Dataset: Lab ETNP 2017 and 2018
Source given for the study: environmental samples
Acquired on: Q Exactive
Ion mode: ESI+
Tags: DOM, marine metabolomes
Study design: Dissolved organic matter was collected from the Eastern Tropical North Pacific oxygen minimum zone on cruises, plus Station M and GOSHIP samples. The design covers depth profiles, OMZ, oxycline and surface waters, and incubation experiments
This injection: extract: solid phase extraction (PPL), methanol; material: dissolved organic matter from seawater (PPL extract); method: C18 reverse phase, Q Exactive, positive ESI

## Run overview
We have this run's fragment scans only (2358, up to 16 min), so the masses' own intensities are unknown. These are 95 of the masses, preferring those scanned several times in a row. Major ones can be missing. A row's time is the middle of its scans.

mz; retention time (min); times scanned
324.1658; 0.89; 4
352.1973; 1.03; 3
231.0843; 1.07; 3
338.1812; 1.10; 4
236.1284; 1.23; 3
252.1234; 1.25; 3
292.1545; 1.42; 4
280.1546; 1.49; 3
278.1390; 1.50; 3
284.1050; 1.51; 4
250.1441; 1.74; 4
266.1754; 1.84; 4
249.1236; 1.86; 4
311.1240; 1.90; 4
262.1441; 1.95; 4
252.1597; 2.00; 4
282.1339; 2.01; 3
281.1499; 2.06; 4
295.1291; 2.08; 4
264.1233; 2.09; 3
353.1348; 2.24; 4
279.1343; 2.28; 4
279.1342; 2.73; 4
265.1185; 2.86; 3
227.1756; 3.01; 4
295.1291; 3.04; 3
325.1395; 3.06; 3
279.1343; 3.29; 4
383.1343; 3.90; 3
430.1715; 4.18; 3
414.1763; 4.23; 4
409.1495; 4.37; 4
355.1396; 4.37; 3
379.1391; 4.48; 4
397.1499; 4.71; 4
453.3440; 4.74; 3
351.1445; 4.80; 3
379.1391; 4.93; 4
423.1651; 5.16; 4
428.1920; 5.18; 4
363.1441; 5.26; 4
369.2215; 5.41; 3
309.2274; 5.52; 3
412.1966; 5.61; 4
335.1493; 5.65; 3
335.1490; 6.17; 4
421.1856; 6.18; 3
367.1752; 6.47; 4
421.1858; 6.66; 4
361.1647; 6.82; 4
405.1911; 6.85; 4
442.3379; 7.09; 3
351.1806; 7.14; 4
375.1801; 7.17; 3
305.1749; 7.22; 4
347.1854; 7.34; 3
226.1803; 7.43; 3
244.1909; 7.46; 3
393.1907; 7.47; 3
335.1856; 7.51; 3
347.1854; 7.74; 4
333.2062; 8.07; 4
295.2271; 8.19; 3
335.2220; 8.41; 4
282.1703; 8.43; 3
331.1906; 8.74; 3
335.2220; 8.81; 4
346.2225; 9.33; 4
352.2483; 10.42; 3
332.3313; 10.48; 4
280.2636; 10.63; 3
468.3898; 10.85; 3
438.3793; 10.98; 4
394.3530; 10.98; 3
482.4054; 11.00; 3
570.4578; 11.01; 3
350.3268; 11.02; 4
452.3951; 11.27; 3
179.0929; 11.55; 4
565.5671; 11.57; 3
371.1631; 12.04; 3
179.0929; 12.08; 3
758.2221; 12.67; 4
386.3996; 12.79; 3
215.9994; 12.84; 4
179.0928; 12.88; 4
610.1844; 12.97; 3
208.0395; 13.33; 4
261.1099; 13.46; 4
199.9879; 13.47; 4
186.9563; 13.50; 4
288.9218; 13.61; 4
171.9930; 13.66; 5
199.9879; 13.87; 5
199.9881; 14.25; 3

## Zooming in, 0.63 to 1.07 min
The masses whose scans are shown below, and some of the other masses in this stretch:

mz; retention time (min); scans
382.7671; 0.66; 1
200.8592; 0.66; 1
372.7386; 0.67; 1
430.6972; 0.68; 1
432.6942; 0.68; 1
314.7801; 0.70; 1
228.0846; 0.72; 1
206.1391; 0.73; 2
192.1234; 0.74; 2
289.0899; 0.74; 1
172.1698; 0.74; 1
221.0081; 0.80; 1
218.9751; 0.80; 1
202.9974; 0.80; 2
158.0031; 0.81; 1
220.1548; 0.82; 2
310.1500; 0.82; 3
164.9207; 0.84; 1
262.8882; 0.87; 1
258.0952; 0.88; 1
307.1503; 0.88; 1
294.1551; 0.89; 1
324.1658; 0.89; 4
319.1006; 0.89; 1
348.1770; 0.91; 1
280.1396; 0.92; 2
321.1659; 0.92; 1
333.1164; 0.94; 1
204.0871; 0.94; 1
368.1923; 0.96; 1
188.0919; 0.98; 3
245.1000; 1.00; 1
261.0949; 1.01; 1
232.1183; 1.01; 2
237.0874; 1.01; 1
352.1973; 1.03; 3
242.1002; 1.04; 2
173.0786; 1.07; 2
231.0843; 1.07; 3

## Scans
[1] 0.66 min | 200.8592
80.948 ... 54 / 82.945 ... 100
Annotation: Likely inorganic or metal-containing ion. (p = 0.80)

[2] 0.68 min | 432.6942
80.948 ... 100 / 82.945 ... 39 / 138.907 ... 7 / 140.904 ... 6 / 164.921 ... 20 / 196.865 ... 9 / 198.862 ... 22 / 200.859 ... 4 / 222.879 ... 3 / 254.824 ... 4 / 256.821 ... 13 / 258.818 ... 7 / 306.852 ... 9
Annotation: Likely inorganic or metal-containing ion. (p = 0.80)

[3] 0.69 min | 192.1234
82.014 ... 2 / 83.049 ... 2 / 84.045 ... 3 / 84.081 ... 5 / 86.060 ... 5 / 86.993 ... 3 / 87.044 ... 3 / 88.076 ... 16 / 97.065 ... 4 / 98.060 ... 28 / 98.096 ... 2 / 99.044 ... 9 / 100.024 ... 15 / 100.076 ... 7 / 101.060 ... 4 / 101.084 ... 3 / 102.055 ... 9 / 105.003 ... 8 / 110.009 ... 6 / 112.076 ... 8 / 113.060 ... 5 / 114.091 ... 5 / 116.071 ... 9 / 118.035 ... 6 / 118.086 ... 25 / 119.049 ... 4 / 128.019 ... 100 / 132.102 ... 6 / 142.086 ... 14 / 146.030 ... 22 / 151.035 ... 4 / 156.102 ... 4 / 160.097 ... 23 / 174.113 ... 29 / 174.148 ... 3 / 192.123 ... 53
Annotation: Ion C8H18NO4+, likely [M+H]+ of C8H17NO4; structure open.

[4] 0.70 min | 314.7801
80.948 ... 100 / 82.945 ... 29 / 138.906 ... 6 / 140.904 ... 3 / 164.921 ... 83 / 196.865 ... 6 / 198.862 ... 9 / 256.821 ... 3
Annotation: Likely inorganic or metal-containing ion. (p = 0.80)

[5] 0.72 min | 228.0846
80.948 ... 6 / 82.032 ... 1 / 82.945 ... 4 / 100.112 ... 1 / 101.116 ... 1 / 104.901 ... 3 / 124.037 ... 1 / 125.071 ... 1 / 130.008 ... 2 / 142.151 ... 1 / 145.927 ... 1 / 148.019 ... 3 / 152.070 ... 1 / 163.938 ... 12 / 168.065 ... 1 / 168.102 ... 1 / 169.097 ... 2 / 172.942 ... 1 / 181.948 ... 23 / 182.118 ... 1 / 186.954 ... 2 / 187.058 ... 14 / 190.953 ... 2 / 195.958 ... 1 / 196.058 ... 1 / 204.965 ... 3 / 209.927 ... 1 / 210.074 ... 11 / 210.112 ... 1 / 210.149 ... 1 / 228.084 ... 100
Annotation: Tentative composition C8H15NNaO5+. This scan alone may not settle the call.

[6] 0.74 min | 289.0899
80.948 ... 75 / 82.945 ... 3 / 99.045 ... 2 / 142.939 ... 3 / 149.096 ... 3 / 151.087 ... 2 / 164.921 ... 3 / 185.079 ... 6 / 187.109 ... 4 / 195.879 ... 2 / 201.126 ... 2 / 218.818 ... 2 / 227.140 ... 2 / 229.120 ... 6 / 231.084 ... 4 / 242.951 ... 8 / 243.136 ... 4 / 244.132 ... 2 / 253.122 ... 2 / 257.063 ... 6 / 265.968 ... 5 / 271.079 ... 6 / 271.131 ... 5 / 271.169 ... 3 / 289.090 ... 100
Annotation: Tentative composition C10H18NaO8+. Another ion of the same compound would help confirm this.

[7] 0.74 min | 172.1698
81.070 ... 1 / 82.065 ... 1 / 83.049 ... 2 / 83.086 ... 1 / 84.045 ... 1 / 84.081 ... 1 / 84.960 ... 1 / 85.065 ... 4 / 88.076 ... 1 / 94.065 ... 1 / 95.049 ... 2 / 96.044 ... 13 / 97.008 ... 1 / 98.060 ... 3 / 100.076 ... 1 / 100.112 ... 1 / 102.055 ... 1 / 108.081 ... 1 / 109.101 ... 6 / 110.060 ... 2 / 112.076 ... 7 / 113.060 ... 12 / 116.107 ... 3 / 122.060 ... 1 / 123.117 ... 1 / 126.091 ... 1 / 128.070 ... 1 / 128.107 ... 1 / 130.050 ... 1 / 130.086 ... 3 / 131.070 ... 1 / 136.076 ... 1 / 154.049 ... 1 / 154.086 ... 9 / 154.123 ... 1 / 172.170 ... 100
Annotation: Tentative composition C10H22NO+.

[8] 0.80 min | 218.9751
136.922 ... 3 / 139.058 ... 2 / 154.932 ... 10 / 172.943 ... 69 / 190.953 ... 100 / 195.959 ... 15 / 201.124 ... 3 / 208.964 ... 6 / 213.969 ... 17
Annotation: Likely inorganic or metal-containing ion. (p = 0.80)

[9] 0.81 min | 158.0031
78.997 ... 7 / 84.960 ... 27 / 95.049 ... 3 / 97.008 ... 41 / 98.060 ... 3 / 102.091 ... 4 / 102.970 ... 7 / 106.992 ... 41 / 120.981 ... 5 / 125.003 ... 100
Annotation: Reads as calcium adduct ion (CaC6H4N3+). (p = 0.67)

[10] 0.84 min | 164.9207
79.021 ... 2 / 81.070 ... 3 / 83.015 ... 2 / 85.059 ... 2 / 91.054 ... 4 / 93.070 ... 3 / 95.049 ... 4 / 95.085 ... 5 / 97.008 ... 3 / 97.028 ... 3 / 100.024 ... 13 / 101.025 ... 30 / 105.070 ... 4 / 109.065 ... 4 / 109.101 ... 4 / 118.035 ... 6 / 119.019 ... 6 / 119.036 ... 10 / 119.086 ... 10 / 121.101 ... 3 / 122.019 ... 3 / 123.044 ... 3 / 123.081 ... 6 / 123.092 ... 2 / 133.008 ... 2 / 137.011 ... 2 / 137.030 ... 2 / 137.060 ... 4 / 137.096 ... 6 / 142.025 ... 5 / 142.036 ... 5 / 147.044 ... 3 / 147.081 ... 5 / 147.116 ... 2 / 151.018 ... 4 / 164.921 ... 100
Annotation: No confident match or formula.

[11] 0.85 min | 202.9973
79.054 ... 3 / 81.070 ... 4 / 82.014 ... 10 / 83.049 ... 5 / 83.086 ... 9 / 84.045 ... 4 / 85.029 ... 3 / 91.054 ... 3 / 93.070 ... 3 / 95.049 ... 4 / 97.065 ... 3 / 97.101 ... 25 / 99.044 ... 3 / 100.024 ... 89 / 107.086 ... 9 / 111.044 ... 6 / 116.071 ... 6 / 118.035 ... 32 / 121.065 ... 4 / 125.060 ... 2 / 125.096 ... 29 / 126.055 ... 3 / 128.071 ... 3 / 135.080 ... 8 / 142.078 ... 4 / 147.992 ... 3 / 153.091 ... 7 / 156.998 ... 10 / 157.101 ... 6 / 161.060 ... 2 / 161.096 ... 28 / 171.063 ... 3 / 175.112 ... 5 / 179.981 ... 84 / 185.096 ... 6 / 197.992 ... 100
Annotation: Not annotated.

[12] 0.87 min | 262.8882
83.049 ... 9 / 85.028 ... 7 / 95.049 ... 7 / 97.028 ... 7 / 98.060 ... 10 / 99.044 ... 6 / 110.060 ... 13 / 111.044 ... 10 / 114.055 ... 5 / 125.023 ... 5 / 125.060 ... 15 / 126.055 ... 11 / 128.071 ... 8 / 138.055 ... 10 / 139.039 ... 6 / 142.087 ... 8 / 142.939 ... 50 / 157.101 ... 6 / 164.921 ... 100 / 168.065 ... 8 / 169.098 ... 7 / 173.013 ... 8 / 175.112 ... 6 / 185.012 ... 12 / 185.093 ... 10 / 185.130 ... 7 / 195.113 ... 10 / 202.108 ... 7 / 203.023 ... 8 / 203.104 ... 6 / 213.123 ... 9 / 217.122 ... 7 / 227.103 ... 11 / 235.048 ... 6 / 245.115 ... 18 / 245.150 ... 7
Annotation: Likely inorganic or metal-containing ion. This scan alone may not settle the call. (p = 0.78)

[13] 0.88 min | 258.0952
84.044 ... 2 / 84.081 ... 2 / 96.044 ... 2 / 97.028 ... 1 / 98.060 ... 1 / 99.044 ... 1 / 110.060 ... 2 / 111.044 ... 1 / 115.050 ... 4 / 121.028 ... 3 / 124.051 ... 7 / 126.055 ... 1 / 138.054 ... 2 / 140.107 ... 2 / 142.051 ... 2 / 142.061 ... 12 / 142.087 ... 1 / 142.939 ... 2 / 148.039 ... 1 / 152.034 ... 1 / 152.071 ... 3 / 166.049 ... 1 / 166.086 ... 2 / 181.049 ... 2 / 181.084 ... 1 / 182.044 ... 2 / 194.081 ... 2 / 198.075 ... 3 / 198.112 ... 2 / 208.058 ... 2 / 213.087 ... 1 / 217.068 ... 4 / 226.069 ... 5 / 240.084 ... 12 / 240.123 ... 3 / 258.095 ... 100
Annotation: Ion formula C9H17NNaO6+; adduct and structure open. Another ion of the same compound would help confirm this. (p = 0.96).
Annotated peaks:
  84.044 C4H6NO+ (C5H11NaO5 lost)
  84.081 C5H10N+ (C4H7NaO6 lost)
  96.044 C5H6NO+
  97.028 C5H5O2+
  98.060 C5H8NO+ (C4H9NaO5 lost)
  99.044 C5H7O2+ (C4H10NNaO4 lost)
  110.060 C6H8NO+
  111.044 C6H7O2+
  121.028 C7H5O2+
  138.054 C7H8NO2+
  140.107 C8H14NO+ (CH3NaO5 lost)
  142.051 C6H8NO3+
  142.087 C7H12NO2+ (C2H5NaO4 lost)
  148.039 C8H6NO2+
  152.034 C7H6NO3+
  152.071 C8H10NO2+
  166.049 C8H8NO3+
  166.086 C9H12NO2+
  181.049 C9H9O4+
  181.084 C8H14NaO3+ (CH3NO3 lost)
  217.068 C7H14NaO6+ (C2H3N lost)
  226.069 C8H13NNaO5+ (CH4O lost)
  240.084 C9H15NNaO5+ (H2O lost)
  258.095 C9H17NNaO6+ (precursor)

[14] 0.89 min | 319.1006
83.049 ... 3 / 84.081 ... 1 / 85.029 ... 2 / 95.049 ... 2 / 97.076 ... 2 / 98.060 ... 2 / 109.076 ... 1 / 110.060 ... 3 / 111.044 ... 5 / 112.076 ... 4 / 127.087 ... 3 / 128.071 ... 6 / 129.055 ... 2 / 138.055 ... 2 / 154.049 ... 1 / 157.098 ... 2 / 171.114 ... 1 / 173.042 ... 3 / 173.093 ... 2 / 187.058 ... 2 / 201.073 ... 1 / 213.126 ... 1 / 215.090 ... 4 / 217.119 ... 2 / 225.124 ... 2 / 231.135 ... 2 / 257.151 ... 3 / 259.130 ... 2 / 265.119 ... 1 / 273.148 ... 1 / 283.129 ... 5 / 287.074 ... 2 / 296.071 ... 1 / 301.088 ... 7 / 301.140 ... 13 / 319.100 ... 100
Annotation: Tentative composition C11H20NaO9+. This scan alone may not settle the call.

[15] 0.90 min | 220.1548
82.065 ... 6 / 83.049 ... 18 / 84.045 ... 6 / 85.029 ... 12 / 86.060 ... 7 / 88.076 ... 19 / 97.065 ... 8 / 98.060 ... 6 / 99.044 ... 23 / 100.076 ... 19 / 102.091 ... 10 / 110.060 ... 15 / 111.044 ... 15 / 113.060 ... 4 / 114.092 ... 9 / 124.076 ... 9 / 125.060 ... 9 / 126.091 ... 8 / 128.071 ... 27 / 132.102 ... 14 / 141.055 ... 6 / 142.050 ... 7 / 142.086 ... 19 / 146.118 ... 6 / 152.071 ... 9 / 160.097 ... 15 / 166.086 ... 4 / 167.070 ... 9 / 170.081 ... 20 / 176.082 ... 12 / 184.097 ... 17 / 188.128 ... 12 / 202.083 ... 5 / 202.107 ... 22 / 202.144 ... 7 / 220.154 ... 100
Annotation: Ion C10H22NO4+, likely [M+H]+ of C10H21NO4; structure open. (p = 0.78).
Annotated peaks:
  82.065 C5H8N+
  83.049 C5H7O+
  84.045 C4H6NO+
  85.029 C4H5O2+
  86.060 C4H8NO+ (C6H14O3 lost)
  88.076 C4H10NO+ (C6H12O3 lost)
  97.065 C6H9O+
  98.060 C5H8NO+
  99.044 C5H7O2+
  100.076 C5H10NO+ (C5H12O3 lost)
  102.091 C5H12NO+ (C5H10O3 lost)
  110.060 C6H8NO+
  111.044 C6H7O2+
  113.060 C6H9O2+
  114.092 C6H12NO+ (C4H10O3 lost)
  124.076 C7H10NO+
  125.060 C7H9O2+
  126.091 C7H12NO+
  132.102 C6H14NO2+ (C4H8O2 lost)
  142.086 C7H12NO2+
  146.118 C7H16NO2+ (C3H6O2 lost)
  160.097 C7H14NO3+ (C3H8O lost)
  188.128 C9H18NO3+ (CH4O lost)
  202.144 C10H20NO3+ (H2O lost)
  220.154 C10H22NO4+ (precursor)

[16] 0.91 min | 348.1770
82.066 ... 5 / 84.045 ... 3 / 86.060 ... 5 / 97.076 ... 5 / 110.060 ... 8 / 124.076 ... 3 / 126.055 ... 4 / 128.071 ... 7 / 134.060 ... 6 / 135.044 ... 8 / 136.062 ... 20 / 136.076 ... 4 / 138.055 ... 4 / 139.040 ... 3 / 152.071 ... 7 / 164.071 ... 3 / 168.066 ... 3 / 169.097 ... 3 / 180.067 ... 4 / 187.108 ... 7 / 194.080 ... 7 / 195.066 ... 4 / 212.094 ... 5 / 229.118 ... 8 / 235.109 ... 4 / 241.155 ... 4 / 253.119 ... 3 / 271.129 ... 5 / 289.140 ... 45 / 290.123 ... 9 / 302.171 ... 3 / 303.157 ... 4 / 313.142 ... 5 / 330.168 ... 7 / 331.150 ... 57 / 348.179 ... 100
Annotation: Tentative composition C14H26N3O7+. (p = 0.52).
Annotated peaks:
  82.066 C5H8N+
  84.045 C4H6NO+
  86.060 C4H8NO+
  97.076 C5H9N2+
  110.060 C6H8NO+
  124.076 C7H10NO+
  126.055 C6H8NO2+
  128.071 C6H10NO2+
  134.060 C8H8NO+
  135.044 C8H7O2+
  136.062 C7H8N2O+•
  136.076 C8H10NO+
  138.055 C7H8NO2+
  139.040 C7H7O3+
  152.071 C8H10NO2+ (C6H16N2O5 lost)
  164.071 C9H10NO2+
  168.066 C8H10NO3+ (C6H16N2O4 lost)
  169.097 C8H13N2O2+ (C6H13NO5 lost)
  187.108 C8H15N2O3+ (C6H11NO4 lost)
  229.118 C10H17N2O4+ (C4H9NO3 lost)
  235.109 C12H15N2O3+
  241.155 C12H21N2O3+ (C2H5NO4 lost)
  253.119 C12H17N2O4+
  271.129 C12H19N2O5+ (C2H7NO2 lost)
  289.140 C12H21N2O6+ (C2H5NO lost)
  290.123 C12H20NO7+ (C2H6N2 lost)
  302.171 C13H24N3O5+ (CH2O2 lost)
  331.150 C14H23N2O7+ (NH3 lost)
  348.179 C14H26N3O7+ (precursor)

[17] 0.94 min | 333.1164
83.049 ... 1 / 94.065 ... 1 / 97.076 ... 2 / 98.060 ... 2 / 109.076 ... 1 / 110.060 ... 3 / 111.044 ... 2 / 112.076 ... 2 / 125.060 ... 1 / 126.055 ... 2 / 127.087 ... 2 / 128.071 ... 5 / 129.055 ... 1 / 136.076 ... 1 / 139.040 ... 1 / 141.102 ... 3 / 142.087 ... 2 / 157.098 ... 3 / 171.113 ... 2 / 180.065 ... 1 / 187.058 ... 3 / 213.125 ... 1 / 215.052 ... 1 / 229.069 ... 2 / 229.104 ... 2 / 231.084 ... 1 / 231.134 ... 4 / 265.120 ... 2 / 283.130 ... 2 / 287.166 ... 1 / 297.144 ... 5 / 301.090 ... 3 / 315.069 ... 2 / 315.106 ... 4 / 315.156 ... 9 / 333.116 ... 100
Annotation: Tentative composition C12H22NaO9+. This scan alone may not settle the call.

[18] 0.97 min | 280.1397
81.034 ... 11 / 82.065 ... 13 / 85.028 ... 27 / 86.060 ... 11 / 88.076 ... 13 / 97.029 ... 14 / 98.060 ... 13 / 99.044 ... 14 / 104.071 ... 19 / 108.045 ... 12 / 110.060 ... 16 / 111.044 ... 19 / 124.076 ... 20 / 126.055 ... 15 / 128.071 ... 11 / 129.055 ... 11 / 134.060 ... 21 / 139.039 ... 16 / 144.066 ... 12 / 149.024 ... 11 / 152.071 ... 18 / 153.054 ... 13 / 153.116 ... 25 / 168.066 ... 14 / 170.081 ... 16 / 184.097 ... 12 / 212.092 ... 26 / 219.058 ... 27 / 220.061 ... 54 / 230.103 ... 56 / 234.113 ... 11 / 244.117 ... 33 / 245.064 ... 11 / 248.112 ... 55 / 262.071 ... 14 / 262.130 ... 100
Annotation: Ion C11H22NO7+, likely [M+H]+ of C11H21NO7; structure open. (p = 0.83).
Annotated peaks:
  81.034 C5H5O+
  82.065 C5H8N+ (C6H14O7 lost)
  85.028 C4H5O2+ (C7H17NO5 lost)
  86.060 C4H8NO+ (C7H14O6 lost)
  88.076 C4H10NO+ (C7H12O6 lost)
  97.029 C5H5O2+
  98.060 C5H8NO+ (C6H14O6 lost)
  99.044 C5H7O2+ (C6H15NO5 lost)
  104.071 C4H10NO2+ (C7H12O5 lost)
  108.045 C6H6NO+
  110.060 C6H8NO+
  111.044 C6H7O2+
  124.076 C7H10NO+
  126.055 C6H8NO2+
  128.071 C6H10NO2+ (C5H12O5 lost)
  129.055 C6H9O3+ (C5H13NO4 lost)
  134.060 C8H8NO+
  139.039 C7H7O3+
  144.066 C6H10NO3+ (C5H12O4 lost)
  149.024 C8H5O3+
  152.071 C8H10NO2+
  153.054 C8H9O3+
  168.066 C8H10NO3+
  170.081 C8H12NO3+
  184.097 C9H14NO3+
  212.092 C10H14NO4+
  230.103 C10H16NO5+
  244.117 C11H18NO5+ (2 H2O lost)
  248.112 C10H18NO6+ (CH4O lost)
  262.130 C11H20NO6+ (H2O lost)

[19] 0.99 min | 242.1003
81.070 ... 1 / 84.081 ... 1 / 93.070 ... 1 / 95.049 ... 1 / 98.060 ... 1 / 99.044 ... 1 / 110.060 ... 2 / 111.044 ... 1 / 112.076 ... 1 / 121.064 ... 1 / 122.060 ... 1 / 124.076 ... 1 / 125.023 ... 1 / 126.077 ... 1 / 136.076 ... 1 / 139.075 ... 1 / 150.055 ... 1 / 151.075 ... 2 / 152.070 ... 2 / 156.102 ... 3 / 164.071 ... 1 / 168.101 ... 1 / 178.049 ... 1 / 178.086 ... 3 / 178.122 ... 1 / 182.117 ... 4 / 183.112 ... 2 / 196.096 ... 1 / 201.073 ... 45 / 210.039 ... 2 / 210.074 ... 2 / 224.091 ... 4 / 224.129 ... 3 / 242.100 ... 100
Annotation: Tentative composition C9H17NNaO5+. This scan alone may not settle the call. (p = 0.75).
Annotated peaks:
  151.075 C9H11O2+
  156.102 C8H14NO2+ (CH3NaO3 lost)
  201.073 C7H14NaO5+ (C2H3N lost)
  210.074 C8H13NNaO4+ (CH4O lost)
  242.100 C9H17NNaO5+ (precursor)

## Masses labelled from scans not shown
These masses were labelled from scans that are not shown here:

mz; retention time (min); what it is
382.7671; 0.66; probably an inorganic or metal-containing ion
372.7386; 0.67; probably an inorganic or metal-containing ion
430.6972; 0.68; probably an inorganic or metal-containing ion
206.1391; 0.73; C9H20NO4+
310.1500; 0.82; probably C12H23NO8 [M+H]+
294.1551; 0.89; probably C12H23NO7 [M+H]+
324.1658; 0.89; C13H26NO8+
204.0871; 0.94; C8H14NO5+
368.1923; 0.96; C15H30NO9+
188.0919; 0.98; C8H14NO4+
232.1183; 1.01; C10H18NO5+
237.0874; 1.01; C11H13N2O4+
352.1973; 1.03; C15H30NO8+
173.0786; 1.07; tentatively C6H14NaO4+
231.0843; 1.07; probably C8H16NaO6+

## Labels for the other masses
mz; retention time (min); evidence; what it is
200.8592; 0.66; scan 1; probably an inorganic or metal-containing ion
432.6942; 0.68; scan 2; probably an inorganic or metal-containing ion
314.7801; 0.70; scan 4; probably an inorganic or metal-containing ion
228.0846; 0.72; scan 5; tentatively C8H15NNaO5+
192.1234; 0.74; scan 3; probably C8H17NO4 [M+H]+
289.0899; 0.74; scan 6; tentatively C10H18NaO8+
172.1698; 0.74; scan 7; tentatively C10H22NO+
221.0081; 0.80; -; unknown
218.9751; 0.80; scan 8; probably an inorganic or metal-containing ion
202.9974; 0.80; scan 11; unknown
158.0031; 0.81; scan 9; probably a calcium adduct ion
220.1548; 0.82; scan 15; probably C10H21NO4 [M+H]+
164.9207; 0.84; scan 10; unknown
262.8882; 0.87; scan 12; probably an inorganic or metal-containing ion
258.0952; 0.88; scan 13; probably C9H17NNaO6+
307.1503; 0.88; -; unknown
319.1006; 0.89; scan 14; tentatively C11H20NaO9+
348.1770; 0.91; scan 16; tentatively C14H26N3O7+
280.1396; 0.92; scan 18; probably C11H21NO7 [M+H]+
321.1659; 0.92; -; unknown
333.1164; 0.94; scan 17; tentatively C12H22NaO9+
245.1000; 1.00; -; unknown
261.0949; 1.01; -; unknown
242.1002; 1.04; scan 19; tentatively C9H17NNaO5+